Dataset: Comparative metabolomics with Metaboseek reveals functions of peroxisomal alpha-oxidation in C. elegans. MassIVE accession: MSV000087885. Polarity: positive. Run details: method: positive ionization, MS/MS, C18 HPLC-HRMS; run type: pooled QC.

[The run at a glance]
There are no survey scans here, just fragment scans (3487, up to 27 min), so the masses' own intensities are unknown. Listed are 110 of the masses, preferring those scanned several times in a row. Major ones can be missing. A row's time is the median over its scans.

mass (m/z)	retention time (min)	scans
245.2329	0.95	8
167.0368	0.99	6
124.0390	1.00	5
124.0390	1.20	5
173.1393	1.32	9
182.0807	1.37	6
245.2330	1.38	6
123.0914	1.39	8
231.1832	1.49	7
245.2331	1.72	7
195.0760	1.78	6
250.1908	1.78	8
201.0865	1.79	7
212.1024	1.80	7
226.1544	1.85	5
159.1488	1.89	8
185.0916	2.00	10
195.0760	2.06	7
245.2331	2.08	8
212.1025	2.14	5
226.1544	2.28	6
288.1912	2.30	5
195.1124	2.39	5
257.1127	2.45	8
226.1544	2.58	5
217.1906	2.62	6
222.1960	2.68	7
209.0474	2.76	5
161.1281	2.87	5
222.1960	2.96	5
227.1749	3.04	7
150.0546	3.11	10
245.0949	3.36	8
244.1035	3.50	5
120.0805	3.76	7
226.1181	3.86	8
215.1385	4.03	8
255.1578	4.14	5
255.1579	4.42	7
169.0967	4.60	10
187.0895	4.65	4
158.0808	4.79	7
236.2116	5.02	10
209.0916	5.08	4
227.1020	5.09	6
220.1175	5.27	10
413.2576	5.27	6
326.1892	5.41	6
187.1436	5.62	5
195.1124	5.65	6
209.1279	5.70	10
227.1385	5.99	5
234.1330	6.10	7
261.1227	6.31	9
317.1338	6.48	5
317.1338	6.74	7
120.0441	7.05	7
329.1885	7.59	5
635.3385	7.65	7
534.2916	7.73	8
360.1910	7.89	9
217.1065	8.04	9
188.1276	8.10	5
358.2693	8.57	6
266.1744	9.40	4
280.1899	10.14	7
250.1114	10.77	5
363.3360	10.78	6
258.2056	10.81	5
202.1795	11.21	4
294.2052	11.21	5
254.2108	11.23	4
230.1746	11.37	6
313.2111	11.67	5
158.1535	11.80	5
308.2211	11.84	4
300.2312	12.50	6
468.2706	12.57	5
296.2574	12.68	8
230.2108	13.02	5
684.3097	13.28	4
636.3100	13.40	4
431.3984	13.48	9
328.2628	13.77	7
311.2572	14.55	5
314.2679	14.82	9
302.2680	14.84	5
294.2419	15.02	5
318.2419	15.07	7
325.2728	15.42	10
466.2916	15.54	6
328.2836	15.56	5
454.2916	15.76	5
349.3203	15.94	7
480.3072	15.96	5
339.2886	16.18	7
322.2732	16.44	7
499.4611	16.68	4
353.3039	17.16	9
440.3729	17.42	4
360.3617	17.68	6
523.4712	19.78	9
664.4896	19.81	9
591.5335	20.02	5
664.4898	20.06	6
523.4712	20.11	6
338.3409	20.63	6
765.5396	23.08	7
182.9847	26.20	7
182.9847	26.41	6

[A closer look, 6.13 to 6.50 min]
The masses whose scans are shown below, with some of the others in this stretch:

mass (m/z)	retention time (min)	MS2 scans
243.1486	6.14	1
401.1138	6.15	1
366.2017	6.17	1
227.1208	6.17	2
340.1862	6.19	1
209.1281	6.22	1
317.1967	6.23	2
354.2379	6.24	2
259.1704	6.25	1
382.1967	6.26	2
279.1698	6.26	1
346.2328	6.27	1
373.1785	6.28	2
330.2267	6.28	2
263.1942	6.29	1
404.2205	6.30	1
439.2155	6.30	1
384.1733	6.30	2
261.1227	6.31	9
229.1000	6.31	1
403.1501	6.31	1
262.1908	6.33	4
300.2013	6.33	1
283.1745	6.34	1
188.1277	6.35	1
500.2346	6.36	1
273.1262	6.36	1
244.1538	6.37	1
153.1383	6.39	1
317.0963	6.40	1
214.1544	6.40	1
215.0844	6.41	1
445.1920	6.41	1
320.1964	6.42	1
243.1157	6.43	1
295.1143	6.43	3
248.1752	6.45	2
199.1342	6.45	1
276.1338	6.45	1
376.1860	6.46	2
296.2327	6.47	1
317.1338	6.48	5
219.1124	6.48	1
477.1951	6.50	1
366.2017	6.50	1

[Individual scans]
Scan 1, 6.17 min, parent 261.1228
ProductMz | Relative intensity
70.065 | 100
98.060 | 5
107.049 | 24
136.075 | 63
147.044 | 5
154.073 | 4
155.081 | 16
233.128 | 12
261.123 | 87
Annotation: Putatively cyclo(tyrosyl-prolyl) (C14H16N2O3, [M+H]+): O=C1C(Cc2ccc(O)cc2)N=C(O)C2CCCN12. Class: Carboxylic acids and derivatives.
Annotated peaks:
  70.065 = C4H8N+ pyrrolinium (proline/pyrrolidine immonium)
  98.060 = C5H8NO+
  107.049 = C7H7O+ hydroxybenzyl
  136.075 = C8H10NO+ tyrosine immonium
  147.044 = C9H7O2+
  155.081 = C7H11N2O2+ from *C1N=C(O)C2CCCN2C1=O
  233.128 = C13H17N2O2+ loss of CO
  261.123 = precursor

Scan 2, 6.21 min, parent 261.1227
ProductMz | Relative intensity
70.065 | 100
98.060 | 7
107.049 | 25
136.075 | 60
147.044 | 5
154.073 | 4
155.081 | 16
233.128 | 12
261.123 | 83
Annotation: Level 2: cyclo(tyrosyl-prolyl) | C14H16N2O3 | [M+H]+ | OC1=NC(Cc2ccc(O)cc2)C(=O)N2CCCC12. Compound class: Organic acids and derivatives / Carboxylic acids and derivatives.
Annotated peaks:
  70.065 = C4H8N+ pyrrolinium (proline/pyrrolidine immonium)
  98.060 = C5H8NO+
  107.049 = C7H7O+ hydroxybenzyl
  136.075 = C8H10NO+ tyrosine immonium
  147.044 = C9H7O2+
  155.081 = C7H11N2O2+ from *C1N=C(O)C2CCCN2C1=O
  233.128 = C13H17N2O2+ loss of CO
  261.123 = precursor

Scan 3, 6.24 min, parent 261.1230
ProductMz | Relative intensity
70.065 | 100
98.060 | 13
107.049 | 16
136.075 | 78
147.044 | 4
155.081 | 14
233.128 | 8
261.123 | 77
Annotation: Level 2: cyclo(tyrosyl-prolyl) | C14H16N2O3 | [M+H]+ | C1CCC2C(O)=NC(Cc3ccc(O)cc3)C(=O)N12. Compound class: Carboxylic acids and derivatives.
Annotated peaks:
  70.065 = C4H8N+ pyrrolinium (proline/pyrrolidine immonium)
  98.060 = C5H8NO+
  107.049 = C7H7O+ hydroxybenzyl
  136.075 = C8H10NO+ tyrosine immonium
  147.044 = C9H7O2+
  155.081 = C7H11N2O2+ from *C1N=C(O)C2CCCN2C1=O
  233.128 = C13H17N2O2+ loss of CO
  261.123 = precursor

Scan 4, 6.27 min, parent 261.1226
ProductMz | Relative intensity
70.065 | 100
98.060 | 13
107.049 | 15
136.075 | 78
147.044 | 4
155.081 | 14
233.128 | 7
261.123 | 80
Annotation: [M+H]+, C14H16N2O3, O=C1C(Cc2ccc(O)cc2)N=C(O)C2CCCN12, cyclo(tyrosyl-prolyl) [level 2]. (Organic acids and derivatives > Carboxylic acids and derivatives).
Annotated peaks:
  70.065 = C4H8N+ pyrrolinium (proline/pyrrolidine immonium)
  98.060 = C5H8NO+
  107.049 = C7H7O+ hydroxybenzyl
  136.075 = C8H10NO+ tyrosine immonium
  147.044 = C9H7O2+
  155.081 = C7H11N2O2+ from *C1N=C(O)C2CCCN2C1=O
  233.128 = C13H17N2O2+ loss of CO
  261.123 = precursor

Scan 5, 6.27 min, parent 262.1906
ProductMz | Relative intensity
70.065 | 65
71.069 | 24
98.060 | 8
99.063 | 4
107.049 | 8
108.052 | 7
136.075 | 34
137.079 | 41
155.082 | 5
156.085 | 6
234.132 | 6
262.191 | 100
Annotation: Tentative composition C15H24N3O+. Confidence 0.51.
Annotated peaks:
  70.065 = C4H8N+
  98.060 = C5H8NO+
  107.049 = C7H7O+
  136.075 = C8H10NO+
  262.191 = precursor

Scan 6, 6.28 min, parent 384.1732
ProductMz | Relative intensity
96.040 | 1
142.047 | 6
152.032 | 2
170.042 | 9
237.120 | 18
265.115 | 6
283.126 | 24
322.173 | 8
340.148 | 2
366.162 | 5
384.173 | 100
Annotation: Likely formula C15H27N3O7 ([M+Na]+, ion C15H27N3NaO7+). Confidence 0.99.
Annotated peaks:
  142.047 = C4H9NNaO3+
  152.032 = C5H7NNaO3+
  170.042 = C5H9NNaO4+
  237.120 = C10H18N2NaO3+
  265.115 = C11H18N2NaO4+
  283.126 = C11H20N2NaO5+
  322.173 = C14H25N3NaO4+ loss of CH2O3
  340.148 = C13H23N3NaO6+ loss of C2H4O
  366.162 = C15H25N3NaO6+ loss of H2O
  384.173 = precursor

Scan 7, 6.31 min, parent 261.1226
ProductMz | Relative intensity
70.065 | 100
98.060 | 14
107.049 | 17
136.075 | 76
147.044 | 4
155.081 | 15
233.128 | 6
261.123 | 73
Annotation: [M+H]+ of cyclo(tyrosyl-prolyl) (C14H16N2O3); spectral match. O=C1C(Cc2ccc(O)cc2)N=C(O)C2CCCN12. Class: Carboxylic acids and derivatives.
Annotated peaks:
  70.065 = C4H8N+ pyrrolinium (proline/pyrrolidine immonium)
  98.060 = C5H8NO+
  107.049 = C7H7O+ hydroxybenzyl
  136.075 = C8H10NO+ tyrosine immonium
  147.044 = C9H7O2+
  155.081 = C7H11N2O2+ from *C1N=C(O)C2CCCN2C1=O
  233.128 = C13H17N2O2+ loss of CO
  261.123 = precursor

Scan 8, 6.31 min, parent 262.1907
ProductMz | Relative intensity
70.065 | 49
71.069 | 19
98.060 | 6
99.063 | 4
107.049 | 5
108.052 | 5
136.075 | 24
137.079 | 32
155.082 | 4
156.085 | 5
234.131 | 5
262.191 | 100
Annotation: Tentative composition C15H24N3O+. Confidence 0.51.
Annotated peaks:
  70.065 = C4H8N+
  98.060 = C5H8NO+
  107.049 = C7H7O+
  136.075 = C8H10NO+
  262.191 = precursor

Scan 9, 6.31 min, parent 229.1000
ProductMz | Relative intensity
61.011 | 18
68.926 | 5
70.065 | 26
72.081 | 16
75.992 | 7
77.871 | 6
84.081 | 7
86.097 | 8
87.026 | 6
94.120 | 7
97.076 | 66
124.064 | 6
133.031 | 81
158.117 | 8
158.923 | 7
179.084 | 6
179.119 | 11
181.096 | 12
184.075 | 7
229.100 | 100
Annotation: Likely formula C10H16N2O2S ([M+H]+, ion C10H17N2O2S+). Confidence 0.70.
Annotated peaks:
  61.011 = C2H5S+
  70.065 = C4H8N+
  72.081 = C4H10N+
  84.081 = C5H10N+
  86.097 = C5H12N+
  87.026 = C4H7S+
  97.076 = C5H9N2+
  133.031 = C5H9O2S+ loss of C5H8N2
  158.117 = C8H16NO2+ loss of C2HNS
  179.084 = C6H15N2O2S+ loss of C4H2
  181.096 = C9H13N2O2+ loss of CH4S
  229.100 = precursor

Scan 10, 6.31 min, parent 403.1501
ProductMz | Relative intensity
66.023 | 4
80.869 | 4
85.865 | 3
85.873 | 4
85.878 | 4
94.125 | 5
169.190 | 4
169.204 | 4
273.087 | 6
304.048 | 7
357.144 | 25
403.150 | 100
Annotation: Candidate ion formulas, none certain: C18H28O8P+ 0.10. Neutral losses: CH2O2 to 357.144.

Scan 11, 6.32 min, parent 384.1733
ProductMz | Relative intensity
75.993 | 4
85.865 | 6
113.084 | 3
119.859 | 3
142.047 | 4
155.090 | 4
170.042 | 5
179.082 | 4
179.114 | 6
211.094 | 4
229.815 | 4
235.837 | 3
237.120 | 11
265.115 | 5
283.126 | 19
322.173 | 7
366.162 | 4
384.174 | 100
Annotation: The ion is C15H27N3NaO7+. Confidence 0.91.
Annotated peaks:
  142.047 = C4H9NNaO3+
  170.042 = C5H9NNaO4+
  179.082 = C9H11N2O2+
  179.114 = C8H16N2NaO+
  211.094 = C9H16NaO4+
  237.120 = C10H18N2NaO3+
  265.115 = C11H18N2NaO4+
  283.126 = C11H20N2NaO5+
  322.173 = C14H25N3NaO4+ loss of CH2O3
  366.162 = C15H25N3NaO6+ loss of H2O
  384.174 = precursor

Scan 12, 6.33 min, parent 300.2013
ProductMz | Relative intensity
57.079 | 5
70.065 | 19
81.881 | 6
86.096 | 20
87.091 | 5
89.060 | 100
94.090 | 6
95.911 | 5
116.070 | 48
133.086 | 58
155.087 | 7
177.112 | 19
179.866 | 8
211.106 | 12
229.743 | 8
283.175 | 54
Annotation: The ion is C12H30NO7+. Confidence 1.00. Class: Organooxygen compounds.
Annotated peaks:
  89.060 = C4H9O2+
  133.086 = C6H13O3+
  283.175 = C12H27O7+ loss of NH3

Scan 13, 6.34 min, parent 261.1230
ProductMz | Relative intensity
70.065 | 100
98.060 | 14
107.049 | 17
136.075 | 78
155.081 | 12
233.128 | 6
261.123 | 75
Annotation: Level 2: cyclo(tyrosyl-prolyl) | C14H16N2O3 | [M+H]+ | O=C1C(Cc2ccc(O)cc2)N=C(O)C2CCCN12. (Organic acids and derivatives / Carboxylic acids and derivatives).
Annotated peaks:
  70.065 = C4H8N+ pyrrolinium (proline/pyrrolidine immonium)
  98.060 = C5H8NO+
  107.049 = C7H7O+ hydroxybenzyl
  136.075 = C8H10NO+ tyrosine immonium
  155.081 = C7H11N2O2+ from *C1N=C(O)C2CCCN2C1=O
  233.128 = C13H17N2O2+ loss of CO
  261.123 = precursor

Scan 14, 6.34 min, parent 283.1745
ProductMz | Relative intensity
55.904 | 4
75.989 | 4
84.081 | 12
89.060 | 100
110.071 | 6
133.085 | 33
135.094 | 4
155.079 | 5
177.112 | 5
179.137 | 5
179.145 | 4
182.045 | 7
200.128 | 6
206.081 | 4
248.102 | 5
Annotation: Fragments with one fitting formula: 133.085 C6H13O3+, 110.071 C5H8N3+, 89.060 C4H9O2+, 84.081 C5H10N+. Often a marker: 133.085 (polyethylene glycol unit), 89.060 (polyethylene glycol unit); isomers are possible.

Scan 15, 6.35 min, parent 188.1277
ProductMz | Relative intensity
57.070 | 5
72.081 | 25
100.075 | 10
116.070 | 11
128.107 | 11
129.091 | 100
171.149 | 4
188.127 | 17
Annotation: Likely formula C9H17NO3 ([M+H]+, ion C9H18NO3+). Confidence 0.72.
Annotated peaks:
  57.070 = C4H9+
  72.081 = C4H10N+
  100.075 = C5H10NO+ loss of C4H8O2
  116.070 = C5H10NO2+ loss of C4H8O
  128.107 = C7H14NO+ loss of C2H4O2
  129.091 = C7H13O2+ loss of C2H5NO
  188.127 = precursor

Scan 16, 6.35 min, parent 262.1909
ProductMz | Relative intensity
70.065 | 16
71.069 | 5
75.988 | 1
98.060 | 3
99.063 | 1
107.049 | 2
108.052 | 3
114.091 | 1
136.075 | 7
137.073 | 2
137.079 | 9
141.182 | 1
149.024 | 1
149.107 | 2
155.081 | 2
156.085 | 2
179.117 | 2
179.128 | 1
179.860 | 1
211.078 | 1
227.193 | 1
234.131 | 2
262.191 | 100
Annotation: Tentative composition C15H24N3O+. Confidence 0.51.
Annotated peaks:
  70.065 = C4H8N+
  98.060 = C5H8NO+
  107.049 = C7H7O+
  114.091 = C6H12NO+
  136.075 = C8H10NO+
  149.107 = C9H13N2+
  179.117 = C10H15N2O+ loss of C5H9N
  262.191 = precursor

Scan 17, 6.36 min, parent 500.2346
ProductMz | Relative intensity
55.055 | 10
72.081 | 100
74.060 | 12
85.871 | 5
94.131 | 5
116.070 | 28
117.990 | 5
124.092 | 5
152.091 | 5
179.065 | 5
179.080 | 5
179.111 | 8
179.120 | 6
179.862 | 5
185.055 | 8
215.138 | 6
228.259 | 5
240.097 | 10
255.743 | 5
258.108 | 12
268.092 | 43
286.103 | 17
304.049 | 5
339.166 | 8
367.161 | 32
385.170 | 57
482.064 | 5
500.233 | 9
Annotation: Tentative composition C21H34N5O9+. Confidence 0.69.
Annotated peaks:
  55.055 = C4H7+
  72.081 = C4H10N+
  74.060 = C3H8NO+
  116.070 = C5H10NO2+
  152.091 = C5H14NO4+
  179.065 = C5H11N2O5+
  179.080 = C9H11N2O2+
  185.055 = C7H9N2O4+
  215.138 = C10H19N2O3+
  240.097 = C10H14N3O4+
  258.108 = C10H16N3O5+
  268.092 = C11H14N3O5+
  286.103 = C11H16N3O6+
  339.166 = C15H23N4O5+
  367.161 = C16H23N4O6+
  385.170 = C16H25N4O7+
  500.233 = precursor

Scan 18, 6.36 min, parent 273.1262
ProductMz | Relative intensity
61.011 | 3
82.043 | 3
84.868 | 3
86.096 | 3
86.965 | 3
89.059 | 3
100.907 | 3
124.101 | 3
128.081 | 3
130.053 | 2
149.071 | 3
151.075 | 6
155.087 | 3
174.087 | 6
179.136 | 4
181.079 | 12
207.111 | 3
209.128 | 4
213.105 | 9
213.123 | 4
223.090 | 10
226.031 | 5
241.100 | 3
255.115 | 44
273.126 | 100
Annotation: Tentative composition C12H21N2O3S+. Confidence 0.72.
Annotated peaks:
  61.011 = C2H5S+
  86.096 = C5H12N+
  149.071 = C8H9N2O+
  151.075 = C9H11O2+
  181.079 = C9H13N2S+ loss of C3H8O3
  209.128 = C11H17N2O2+ loss of CH4OS
  213.105 = C10H17N2OS+ loss of C2H4O2
  213.123 = C10H17N2O3+ loss of C2H4S
  223.090 = C11H15N2OS+
  241.100 = C11H17N2O2S+ loss of CH4O
  255.115 = C12H19N2O2S+ loss of H2O
  273.126 = precursor

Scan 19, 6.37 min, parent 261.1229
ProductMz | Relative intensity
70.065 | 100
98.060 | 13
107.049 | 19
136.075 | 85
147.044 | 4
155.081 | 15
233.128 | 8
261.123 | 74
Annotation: [M+H]+ of cyclo(tyrosyl-prolyl) (C14H16N2O3); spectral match. O=C1C(Cc2ccc(O)cc2)N=C(O)C2CCCN12. Compound class: Organic acids and derivatives > Carboxylic acids and derivatives.
Annotated peaks:
  70.065 = C4H8N+ pyrrolinium (proline/pyrrolidine immonium)
  98.060 = C5H8NO+
  107.049 = C7H7O+ hydroxybenzyl
  136.075 = C8H10NO+ tyrosine immonium
  147.044 = C9H7O2+
  155.081 = C7H11N2O2+ from *C1N=C(O)C2CCCN2C1=O
  233.128 = C13H17N2O2+ loss of CO
  261.123 = precursor

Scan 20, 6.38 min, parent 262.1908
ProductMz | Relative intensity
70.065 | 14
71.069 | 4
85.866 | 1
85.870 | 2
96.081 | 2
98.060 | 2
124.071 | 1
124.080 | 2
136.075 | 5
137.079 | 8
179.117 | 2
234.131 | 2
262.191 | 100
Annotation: Tentative composition C15H24N3O+. Confidence 0.51.
Annotated peaks:
  70.065 = C4H8N+
  96.081 = C6H10N+
  98.060 = C5H8NO+
  136.075 = C8H10NO+
  179.117 = C10H15N2O+ loss of C5H9N
  262.191 = precursor

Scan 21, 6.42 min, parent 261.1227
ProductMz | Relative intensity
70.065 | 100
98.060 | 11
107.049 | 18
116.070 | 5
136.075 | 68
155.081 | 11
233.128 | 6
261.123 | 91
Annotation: Neutral formula C14H16N2O3 ([M+H]+); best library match cyclo(tyrosyl-prolyl), SMILES O=C1C(Cc2ccc(O)cc2)N=C(O)C2CCCN12. A positional isomer or stereoisomer could give the same spectrum. Belongs to Organic acids and derivatives > Carboxylic acids and derivatives.
Annotated peaks:
  70.065 = C4H8N+ pyrrolinium (proline/pyrrolidine immonium)
  98.060 = C5H8NO+
  107.049 = C7H7O+ hydroxybenzyl
  136.075 = C8H10NO+ tyrosine immonium
  155.081 = C7H11N2O2+ from *C1N=C(O)C2CCCN2C1=O
  233.128 = C13H17N2O2+ loss of CO
  261.123 = precursor

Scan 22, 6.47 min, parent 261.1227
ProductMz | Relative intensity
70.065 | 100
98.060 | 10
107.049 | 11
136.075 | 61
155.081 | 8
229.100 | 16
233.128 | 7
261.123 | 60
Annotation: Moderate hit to cyclo(tyrosyl-prolyl), O=C1C(Cc2ccc(O)cc2)N=C(O)C2CCCN12; C14H16N2O3 as [M+H]+. The formula is firmer than the structure. Belongs to Organic acids and derivatives / Carboxylic acids and derivatives.
Annotated peaks:
  70.065 = C4H8N+
  98.060 = C5H8NO+
  107.049 = C7H7O+
  136.075 = C8H10NO+
  155.081 = C7H11N2O2+
  233.128 = C13H17N2O2+ loss of CO
  261.123 = precursor

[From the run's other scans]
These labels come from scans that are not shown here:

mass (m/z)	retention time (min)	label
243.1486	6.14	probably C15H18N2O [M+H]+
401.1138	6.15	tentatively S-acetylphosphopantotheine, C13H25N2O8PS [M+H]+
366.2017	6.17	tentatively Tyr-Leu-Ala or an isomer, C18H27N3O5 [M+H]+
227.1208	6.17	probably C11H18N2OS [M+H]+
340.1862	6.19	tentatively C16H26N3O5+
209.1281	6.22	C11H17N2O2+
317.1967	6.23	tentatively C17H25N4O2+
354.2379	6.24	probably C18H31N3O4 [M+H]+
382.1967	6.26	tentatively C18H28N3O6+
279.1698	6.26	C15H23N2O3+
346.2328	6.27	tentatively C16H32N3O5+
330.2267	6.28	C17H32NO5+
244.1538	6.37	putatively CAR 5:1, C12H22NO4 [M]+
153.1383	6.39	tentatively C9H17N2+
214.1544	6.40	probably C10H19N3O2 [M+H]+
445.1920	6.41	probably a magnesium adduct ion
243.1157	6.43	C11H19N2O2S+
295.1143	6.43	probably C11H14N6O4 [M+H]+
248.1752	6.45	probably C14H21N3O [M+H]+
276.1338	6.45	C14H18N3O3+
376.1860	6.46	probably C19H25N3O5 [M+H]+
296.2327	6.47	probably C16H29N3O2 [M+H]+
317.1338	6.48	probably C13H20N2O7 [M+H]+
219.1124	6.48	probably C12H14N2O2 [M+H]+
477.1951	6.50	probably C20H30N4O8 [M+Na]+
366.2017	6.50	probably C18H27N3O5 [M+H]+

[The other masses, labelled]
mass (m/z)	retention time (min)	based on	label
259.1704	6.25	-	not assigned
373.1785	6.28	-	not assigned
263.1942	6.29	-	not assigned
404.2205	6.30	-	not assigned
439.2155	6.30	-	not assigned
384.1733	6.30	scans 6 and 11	probably C15H27N3O7 [M+Na]+
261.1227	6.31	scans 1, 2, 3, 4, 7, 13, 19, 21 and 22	putatively cyclo(tyrosyl-prolyl), C14H16N2O3 [M+H]+
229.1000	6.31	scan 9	probably C10H16N2O2S [M+H]+
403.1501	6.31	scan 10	not assigned
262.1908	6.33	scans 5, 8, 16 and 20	tentatively C15H24N3O+
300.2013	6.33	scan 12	C12H30NO7+
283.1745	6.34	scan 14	not assigned
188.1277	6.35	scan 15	probably C9H17NO3 [M+H]+
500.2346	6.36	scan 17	tentatively C21H34N5O9+
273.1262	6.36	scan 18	tentatively C12H21N2O3S+
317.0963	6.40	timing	probably [M+Na]+ of the molecule that gives 295.1143 (C11H14N6O4)
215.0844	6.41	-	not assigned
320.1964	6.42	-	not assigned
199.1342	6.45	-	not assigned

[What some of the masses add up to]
- At 6.43 min, 2 masses probably come from one molecule, C11H14N6O4: 295.1143 [M+H]+ and 317.0963 [M+Na]+.